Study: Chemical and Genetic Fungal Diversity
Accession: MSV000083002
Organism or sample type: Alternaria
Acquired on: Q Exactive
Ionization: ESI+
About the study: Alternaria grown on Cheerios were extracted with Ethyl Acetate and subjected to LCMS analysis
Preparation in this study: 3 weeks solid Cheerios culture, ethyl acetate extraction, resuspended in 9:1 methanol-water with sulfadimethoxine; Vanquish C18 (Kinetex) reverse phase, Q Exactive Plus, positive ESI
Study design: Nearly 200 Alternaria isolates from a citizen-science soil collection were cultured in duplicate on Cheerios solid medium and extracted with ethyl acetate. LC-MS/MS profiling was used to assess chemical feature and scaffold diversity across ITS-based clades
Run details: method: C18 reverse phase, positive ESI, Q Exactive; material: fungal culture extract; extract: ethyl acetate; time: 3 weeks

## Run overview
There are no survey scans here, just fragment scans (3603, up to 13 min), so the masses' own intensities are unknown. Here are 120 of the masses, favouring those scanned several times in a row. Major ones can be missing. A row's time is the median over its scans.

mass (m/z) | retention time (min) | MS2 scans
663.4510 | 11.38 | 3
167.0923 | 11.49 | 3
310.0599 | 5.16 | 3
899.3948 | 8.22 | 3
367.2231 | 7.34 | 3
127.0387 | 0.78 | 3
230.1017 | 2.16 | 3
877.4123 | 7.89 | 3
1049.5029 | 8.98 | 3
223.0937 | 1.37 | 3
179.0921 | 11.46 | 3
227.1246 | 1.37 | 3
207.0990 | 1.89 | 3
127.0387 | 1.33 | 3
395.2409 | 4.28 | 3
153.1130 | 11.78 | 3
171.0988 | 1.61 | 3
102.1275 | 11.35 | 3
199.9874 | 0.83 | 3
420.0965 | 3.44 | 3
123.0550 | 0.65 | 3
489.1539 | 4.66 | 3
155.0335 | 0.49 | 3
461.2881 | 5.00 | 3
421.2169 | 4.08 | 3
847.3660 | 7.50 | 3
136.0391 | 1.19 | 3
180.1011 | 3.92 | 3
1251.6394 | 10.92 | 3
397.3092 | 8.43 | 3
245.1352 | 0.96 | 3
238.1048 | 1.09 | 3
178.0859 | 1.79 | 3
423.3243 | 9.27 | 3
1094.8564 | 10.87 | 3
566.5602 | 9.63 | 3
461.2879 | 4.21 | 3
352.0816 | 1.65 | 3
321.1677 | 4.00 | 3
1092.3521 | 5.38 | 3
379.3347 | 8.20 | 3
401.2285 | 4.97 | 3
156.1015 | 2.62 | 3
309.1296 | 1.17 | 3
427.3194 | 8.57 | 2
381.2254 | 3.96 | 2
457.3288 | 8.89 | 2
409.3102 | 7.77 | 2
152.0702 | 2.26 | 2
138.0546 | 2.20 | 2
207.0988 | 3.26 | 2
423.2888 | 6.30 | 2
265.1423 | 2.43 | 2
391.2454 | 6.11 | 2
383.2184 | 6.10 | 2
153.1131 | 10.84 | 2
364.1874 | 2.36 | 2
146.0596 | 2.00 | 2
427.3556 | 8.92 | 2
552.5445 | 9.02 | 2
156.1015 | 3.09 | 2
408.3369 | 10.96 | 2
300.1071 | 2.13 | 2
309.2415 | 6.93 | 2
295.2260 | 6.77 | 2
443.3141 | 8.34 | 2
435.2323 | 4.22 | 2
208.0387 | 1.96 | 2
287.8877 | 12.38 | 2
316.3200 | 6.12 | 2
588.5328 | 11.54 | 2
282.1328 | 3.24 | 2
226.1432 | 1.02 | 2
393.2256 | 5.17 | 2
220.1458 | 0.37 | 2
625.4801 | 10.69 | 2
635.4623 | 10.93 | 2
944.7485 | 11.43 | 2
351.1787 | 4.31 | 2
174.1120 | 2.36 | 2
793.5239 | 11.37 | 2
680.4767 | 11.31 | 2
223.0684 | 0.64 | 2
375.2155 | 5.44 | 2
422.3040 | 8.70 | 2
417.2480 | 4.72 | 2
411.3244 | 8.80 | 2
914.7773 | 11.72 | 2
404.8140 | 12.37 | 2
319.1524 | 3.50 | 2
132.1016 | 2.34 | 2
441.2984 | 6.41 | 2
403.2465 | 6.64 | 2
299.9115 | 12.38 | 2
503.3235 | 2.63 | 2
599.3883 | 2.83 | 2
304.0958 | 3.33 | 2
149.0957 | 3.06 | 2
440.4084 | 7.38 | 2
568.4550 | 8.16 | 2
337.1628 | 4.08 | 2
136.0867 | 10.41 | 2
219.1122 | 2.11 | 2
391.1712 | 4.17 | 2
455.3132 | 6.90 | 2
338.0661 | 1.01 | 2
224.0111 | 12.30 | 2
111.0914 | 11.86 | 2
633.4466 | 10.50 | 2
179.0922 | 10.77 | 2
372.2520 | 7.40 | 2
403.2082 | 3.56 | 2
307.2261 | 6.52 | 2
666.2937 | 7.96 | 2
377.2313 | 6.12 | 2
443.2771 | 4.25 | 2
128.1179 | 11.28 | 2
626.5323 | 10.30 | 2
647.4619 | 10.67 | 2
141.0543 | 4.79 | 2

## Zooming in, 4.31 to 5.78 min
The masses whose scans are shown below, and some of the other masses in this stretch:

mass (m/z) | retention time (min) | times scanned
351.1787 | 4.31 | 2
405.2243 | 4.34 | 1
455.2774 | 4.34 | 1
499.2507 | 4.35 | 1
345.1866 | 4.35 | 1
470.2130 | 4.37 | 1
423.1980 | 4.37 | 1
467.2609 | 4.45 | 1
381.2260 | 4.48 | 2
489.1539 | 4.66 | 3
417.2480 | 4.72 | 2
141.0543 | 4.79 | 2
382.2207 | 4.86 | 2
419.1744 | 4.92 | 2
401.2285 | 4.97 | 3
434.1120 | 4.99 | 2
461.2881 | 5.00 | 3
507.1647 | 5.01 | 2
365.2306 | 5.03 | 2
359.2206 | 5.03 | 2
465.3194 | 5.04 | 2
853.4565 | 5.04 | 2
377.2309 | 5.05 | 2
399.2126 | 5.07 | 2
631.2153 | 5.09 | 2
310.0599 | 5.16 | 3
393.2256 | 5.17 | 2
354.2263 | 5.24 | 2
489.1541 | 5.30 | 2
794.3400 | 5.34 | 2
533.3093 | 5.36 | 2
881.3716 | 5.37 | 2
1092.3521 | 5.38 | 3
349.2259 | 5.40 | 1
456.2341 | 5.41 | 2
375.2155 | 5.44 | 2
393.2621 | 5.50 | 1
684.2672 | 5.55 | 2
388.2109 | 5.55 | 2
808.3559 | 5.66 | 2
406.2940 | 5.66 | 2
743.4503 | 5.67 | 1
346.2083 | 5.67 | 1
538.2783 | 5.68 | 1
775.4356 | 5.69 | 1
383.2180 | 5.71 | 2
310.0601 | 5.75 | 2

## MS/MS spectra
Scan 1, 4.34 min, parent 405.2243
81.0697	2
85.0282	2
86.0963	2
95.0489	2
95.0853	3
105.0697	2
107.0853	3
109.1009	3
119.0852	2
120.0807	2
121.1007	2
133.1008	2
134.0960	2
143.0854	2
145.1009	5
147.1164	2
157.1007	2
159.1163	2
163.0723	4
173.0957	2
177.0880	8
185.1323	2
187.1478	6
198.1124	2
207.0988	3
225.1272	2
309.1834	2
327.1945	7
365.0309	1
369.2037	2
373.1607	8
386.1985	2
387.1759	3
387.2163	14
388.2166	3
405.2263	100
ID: Neutral losses: 2 H2O to 369.2037. Small ions: 159.1163 C12H15+, 157.1007 C12H13+, 147.1164 C11H15+, 145.1009 C11H13+, 143.0854 C11H11+, 134.0960 C9H12N+, 133.1008 C10H13+, 120.0807 C8H10N+, 119.0852 C9H11+, 109.1009 C8H13+, 107.0853 C8H11+, 105.0697 C8H9+, 95.0853 C7H11+, 95.0489 C6H7O+, 86.0963 C5H12N+, 85.0282 C4H5O2+, 81.0697 C6H9+. Often a marker: 120.0807 (phenylalanine immonium), 86.0963 (leucine or isoleucine immonium); isomers are possible.

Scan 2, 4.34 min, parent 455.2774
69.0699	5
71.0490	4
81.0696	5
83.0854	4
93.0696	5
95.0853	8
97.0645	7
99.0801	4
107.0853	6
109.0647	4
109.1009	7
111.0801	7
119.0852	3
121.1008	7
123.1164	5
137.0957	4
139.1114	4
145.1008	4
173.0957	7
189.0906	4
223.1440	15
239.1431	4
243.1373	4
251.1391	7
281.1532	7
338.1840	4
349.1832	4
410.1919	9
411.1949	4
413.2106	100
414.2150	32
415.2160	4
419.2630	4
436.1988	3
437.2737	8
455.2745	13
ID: Composition C28H39O5+; not identified further. This scan alone may not settle the call. Some main peaks are unassigned, so the spectrum may be mixed.

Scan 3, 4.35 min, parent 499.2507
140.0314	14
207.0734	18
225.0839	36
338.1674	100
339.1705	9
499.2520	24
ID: Tentative composition C24H36N4NaO6+.
Peak assignments: 140.0314 = C4H7NNaO3+; 207.0734 = C8H12N2NaO3+; 225.0839 = C8H14N2NaO4+; 338.1674 = C14H25N3NaO5+ (C10H11NO lost); 499.2520 = C24H36N4NaO6+ precursor

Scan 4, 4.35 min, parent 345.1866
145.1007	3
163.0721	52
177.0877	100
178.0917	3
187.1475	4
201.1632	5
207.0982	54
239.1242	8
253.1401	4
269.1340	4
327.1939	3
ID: Tentative composition C13H25N6O5+. This ion alone may not settle the call.
Peak assignments: 163.0721 = C6H7N6+; 177.0877 = C7H9N6+; 239.1242 = C9H15N6O2+ (C4H10O3 lost)

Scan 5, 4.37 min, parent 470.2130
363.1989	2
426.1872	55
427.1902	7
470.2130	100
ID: C24H33NNaO7+; most likely C24H33NO7 as [M+Na]+. No structure assigned.
Peak assignments: 426.1872 = C22H29NNaO6+ (C2H4O lost); 470.2130 = C24H33NNaO7+ precursor

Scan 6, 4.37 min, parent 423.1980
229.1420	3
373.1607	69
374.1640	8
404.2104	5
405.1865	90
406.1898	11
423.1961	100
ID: C20H32NaO8+; most likely C20H32O8 as [M+Na]+. No structure assigned.
Peak assignments: 405.1865 = C20H30NaO7+ (H2O lost); 423.1961 = C20H32NaO8+ precursor

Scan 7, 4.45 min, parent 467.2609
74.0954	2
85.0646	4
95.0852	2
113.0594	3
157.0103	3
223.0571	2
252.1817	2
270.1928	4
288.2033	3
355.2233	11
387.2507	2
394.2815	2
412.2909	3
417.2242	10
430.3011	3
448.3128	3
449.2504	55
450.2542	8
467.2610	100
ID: C23H40NaO8+; most likely C23H40O8 as [M+Na]+. No structure assigned.
Peak assignments: 85.0646 = C5H9O+; 113.0594 = C6H9O2+; 157.0103 = C4H6NaO5+; 223.0571 = C9H12NaO5+; 449.2504 = C23H38NaO7+ (H2O lost); 467.2610 = C23H40NaO8+ precursor

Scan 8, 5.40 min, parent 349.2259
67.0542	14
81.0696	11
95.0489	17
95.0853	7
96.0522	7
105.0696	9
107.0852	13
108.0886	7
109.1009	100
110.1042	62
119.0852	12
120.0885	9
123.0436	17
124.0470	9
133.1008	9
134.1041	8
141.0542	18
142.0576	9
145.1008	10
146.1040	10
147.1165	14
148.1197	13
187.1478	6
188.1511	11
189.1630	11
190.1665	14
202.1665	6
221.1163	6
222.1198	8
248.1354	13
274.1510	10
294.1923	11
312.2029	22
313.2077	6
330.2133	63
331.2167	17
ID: Small ions: 147.1165 C11H15+, 145.1008 C11H13+, 141.0542 C7H9O3+, 133.1008 C10H13+, 123.0436 C7H7O2+, 119.0852 C9H11+, 109.1009 C8H13+, 107.0852 C8H11+, 105.0696 C8H9+, 95.0853 C7H11+, 95.0489 C6H7O+, 81.0696 C6H9+, 67.0542 C5H7+.

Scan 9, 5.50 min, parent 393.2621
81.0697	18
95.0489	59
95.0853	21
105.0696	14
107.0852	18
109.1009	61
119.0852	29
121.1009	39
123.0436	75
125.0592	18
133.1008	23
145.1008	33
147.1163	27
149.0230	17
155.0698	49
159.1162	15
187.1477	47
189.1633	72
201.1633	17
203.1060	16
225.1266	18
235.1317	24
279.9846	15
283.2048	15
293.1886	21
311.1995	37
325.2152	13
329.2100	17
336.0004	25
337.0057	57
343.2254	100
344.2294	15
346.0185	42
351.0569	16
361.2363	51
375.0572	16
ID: C23H37O5+; most likely C23H36O5 as [M+H]+. No structure assigned. Class: Prenol lipids.
Peak assignments: 81.0697 = C6H9+; 95.0489 = C6H7O+; 95.0853 = C7H11+; 105.0696 = C8H9+; 107.0852 = C8H11+; 109.1009 = C8H13+; 119.0852 = C9H11+; 123.0436 = C7H7O2+; 125.0592 = C7H9O2+; 133.1008 = C10H13+; 145.1008 = C11H13+; 147.1163 = C11H15+; 149.0230 = C8H5O3+; 155.0698 = C8H11O3+; 159.1162 = C12H15+; 187.1477 = C14H19+; 189.1633 = C14H21+; 201.1633 = C15H21+ (C8H16O5 lost); 203.1060 = C13H15O2+ (C10H22O3 lost); 235.1317 = C14H19O3+ (C9H18O2 lost); 283.2048 = C20H27O+; 293.1886 = C21H25O+; 311.1995 = C21H27O2+; 325.2152 = C22H29O2+; 329.2100 = C21H29O3+; 343.2254 = C22H31O3+; 361.2363 = C22H33O4+ (CH4O lost)

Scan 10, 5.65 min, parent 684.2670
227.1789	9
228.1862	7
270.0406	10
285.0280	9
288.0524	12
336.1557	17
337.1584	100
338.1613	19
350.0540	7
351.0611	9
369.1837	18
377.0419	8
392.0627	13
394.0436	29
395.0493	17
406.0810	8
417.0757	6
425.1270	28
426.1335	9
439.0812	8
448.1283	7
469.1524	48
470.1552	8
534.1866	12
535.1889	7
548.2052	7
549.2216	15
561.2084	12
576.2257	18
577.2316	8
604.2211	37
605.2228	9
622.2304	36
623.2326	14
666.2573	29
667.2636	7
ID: Formula C33H38FN5O10 ([M+H]+), rings plus double bonds: 17. No structure assigned.
Peak assignments: 227.1789 = C17H23+; 228.1862 = C12H23FN3+; 288.0524 = C12H7FN5O3+; 377.0419 = C16H10FN2O8+; 395.0493 = C19H11N2O8+; 406.0810 = C21H13FN3O5+; 417.0757 = C24H14FO6+; 425.1270 = C23H20FNO6+•; 439.0812 = C23H16FO8+; 448.1283 = C24H19FN3O5+; 666.2573 = C33H37FN5O9+ (H2O lost)

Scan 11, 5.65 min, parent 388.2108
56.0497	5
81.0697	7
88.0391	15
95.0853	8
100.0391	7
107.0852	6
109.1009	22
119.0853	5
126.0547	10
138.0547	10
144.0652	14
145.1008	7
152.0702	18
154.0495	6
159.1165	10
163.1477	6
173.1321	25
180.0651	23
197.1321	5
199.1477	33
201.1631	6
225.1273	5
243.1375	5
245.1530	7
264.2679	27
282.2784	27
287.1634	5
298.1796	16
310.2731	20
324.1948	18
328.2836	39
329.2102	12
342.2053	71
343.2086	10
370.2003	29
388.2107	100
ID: C22H30NO5+; most likely C22H29NO5 as [M+H]+. No structure assigned.
Peak assignments: 56.0497 = C3H6N+; 81.0697 = C6H9+; 88.0391 = C3H6NO2+; 95.0853 = C7H11+; 100.0391 = C4H6NO2+; 107.0852 = C8H11+; 109.1009 = C8H13+; 119.0853 = C9H11+; 126.0547 = C6H8NO2+; 138.0547 = C7H8NO2+; 144.0652 = C6H10NO3+; 145.1008 = C11H13+; 152.0702 = C8H10NO2+; 154.0495 = C7H8NO3+; 159.1165 = C12H15+; 163.1477 = C12H19+; 173.1321 = C13H17+; 180.0651 = C9H10NO3+; 197.1321 = C15H17+ (C7H13NO5 lost); 199.1477 = C15H19+ (C7H11NO5 lost); 201.1631 = C15H21+ (C7H9NO5 lost); 225.1273 = C16H17O+ (C6H13NO4 lost); 243.1375 = C16H19O2+ (C6H11NO3 lost); 245.1530 = C16H21O2+ (C6H9NO3 lost); 287.1634 = C18H23O3+ (C4H7NO2 lost); 298.1796 = C19H24NO2+ (C3H6O3 lost); 324.1948 = C21H26NO2+ (CH2O2 + H2O lost); 329.2102 = C21H29O3+ (CHNO2 lost); 342.2053 = C21H28NO3+ (CH2O2 lost); 370.2003 = C22H28NO4+ (H2O lost); 388.2107 = C22H30NO5+ precursor

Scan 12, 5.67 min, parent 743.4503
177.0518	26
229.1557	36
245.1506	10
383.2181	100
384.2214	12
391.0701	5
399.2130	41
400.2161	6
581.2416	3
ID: Tentative composition C44H64NaO8+. This scan alone may not settle the call.
Peak assignments: 177.0518 = C8H10NaO3+; 229.1557 = C14H22NaO+; 245.1506 = C14H22NaO2+; 383.2181 = C22H32NaO4+; 399.2130 = C22H32NaO5+

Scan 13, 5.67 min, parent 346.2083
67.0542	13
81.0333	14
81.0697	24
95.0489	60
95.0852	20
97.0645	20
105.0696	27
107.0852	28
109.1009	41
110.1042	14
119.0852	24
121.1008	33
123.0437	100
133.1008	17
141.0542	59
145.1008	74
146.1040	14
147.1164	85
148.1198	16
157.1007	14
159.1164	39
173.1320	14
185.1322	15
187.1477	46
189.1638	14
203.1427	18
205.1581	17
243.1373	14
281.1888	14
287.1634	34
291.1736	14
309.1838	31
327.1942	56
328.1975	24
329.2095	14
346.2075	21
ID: Tentative composition C21H29O4+. What was isolated is the M+1 isotope of that ion.

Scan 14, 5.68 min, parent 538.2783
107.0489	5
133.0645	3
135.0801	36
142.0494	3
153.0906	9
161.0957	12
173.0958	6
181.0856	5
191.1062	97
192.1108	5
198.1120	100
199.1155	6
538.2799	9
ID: Formula candidates: C31H40NO7+ 0.87. Under C31H40NO7+: peaks explained: 198.1120 C10H16NO3+, 191.1062 C12H15O2+, 181.0856 C10H13O3+, 173.0958 C12H13O+, 161.0957 C11H13O+, 153.0906 C9H13O2+, 135.0801 C9H11O+, 107.0489 C7H7O+.

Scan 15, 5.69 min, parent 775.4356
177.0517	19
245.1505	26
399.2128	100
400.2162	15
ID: C44H64NaO10+; most likely C22H32O5 as [2M+Na]+. No structure assigned. Class: Prenol lipids. This ion alone may not settle the call.
Peak assignments: 177.0517 = C8H10NaO3+; 245.1505 = C14H22NaO2+; 399.2128 = C22H32NaO5+

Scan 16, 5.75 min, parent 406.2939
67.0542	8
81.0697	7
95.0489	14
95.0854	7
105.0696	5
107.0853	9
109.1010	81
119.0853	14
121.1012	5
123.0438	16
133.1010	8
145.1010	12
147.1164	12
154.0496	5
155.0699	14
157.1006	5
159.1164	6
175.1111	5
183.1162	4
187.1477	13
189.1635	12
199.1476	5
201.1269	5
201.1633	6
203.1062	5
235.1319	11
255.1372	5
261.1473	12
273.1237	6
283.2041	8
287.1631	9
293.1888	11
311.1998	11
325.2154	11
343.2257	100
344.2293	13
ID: Composition C24H40NO4+; not identified further. Class: Prenol lipids.
Peak assignments: 67.0542 = C5H7+; 81.0697 = C6H9+; 95.0489 = C6H7O+; 95.0854 = C7H11+; 105.0696 = C8H9+; 107.0853 = C8H11+; 109.1010 = C8H13+; 119.0853 = C9H11+; 123.0438 = C7H7O2+; 133.1010 = C10H13+; 145.1010 = C11H13+; 147.1164 = C11H15+; 154.0496 = C7H8NO3+; 155.0699 = C8H11O3+; 157.1006 = C12H13+; 159.1164 = C12H15+; 175.1111 = C12H15O+; 183.1162 = C14H15+; 187.1477 = C14H19+; 189.1635 = C14H21+; 199.1476 = C15H19+; 201.1269 = C14H17O+; 201.1633 = C15H21+; 203.1062 = C13H15O2+; 235.1319 = C14H19O3+ (C10H21NO lost); 261.1473 = C16H21O3+ (C8H19NO lost); 293.1888 = C21H25O+; 311.1998 = C21H27O2+; 325.2154 = C22H29O2+; 343.2257 = C22H31O3+

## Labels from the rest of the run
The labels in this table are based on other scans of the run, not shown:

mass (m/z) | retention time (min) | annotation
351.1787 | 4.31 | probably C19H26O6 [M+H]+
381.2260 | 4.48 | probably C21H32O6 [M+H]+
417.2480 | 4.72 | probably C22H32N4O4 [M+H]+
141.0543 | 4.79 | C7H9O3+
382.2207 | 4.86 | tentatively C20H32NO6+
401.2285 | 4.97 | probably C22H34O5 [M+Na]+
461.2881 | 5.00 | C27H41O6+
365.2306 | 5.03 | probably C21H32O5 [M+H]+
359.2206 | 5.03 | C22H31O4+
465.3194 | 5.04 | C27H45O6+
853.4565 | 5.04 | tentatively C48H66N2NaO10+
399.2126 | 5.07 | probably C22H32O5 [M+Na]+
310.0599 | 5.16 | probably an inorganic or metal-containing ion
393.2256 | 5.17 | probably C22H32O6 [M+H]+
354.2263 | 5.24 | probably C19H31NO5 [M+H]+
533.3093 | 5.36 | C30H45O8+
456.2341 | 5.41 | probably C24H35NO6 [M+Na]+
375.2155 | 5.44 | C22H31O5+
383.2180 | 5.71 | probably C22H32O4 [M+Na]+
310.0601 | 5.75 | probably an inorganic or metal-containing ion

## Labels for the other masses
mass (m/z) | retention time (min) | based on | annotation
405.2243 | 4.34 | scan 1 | unassigned
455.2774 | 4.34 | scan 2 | probably C28H39O5+ (the spectrum may be mixed)
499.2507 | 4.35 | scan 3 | tentatively C24H36N4NaO6+
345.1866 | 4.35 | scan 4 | tentatively C13H25N6O5+
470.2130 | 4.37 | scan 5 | probably C24H33NO7 [M+Na]+
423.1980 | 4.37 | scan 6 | probably C20H32O8 [M+Na]+
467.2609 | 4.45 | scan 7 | probably C23H40O8 [M+Na]+
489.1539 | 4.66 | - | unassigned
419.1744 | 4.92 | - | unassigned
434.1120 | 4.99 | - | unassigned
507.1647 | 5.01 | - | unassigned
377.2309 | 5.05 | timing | probably [M+H]+ of the molecule that gives 399.2126 (C22H32O5)
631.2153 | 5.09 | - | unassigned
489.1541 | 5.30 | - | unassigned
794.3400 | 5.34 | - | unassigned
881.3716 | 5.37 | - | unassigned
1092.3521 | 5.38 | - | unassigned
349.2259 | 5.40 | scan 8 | unassigned
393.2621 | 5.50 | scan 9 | probably C23H36O5 [M+H]+
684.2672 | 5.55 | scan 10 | probably C33H38FN5O10 [M+H]+
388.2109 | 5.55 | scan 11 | probably C22H29NO5 [M+H]+
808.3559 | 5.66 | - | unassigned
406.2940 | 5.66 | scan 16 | C24H40NO4+
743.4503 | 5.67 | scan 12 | tentatively C44H64NaO8+
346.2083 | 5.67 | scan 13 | perhaps an isotope peak of C21H29O4+
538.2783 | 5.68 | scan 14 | unassigned
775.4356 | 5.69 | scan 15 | probably C22H32O5 [2M+Na]+

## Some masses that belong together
- At 5.07 min, 2 masses probably come from one molecule, C22H32O5: 399.2126 [M+Na]+ and 377.2309 [M+H]+.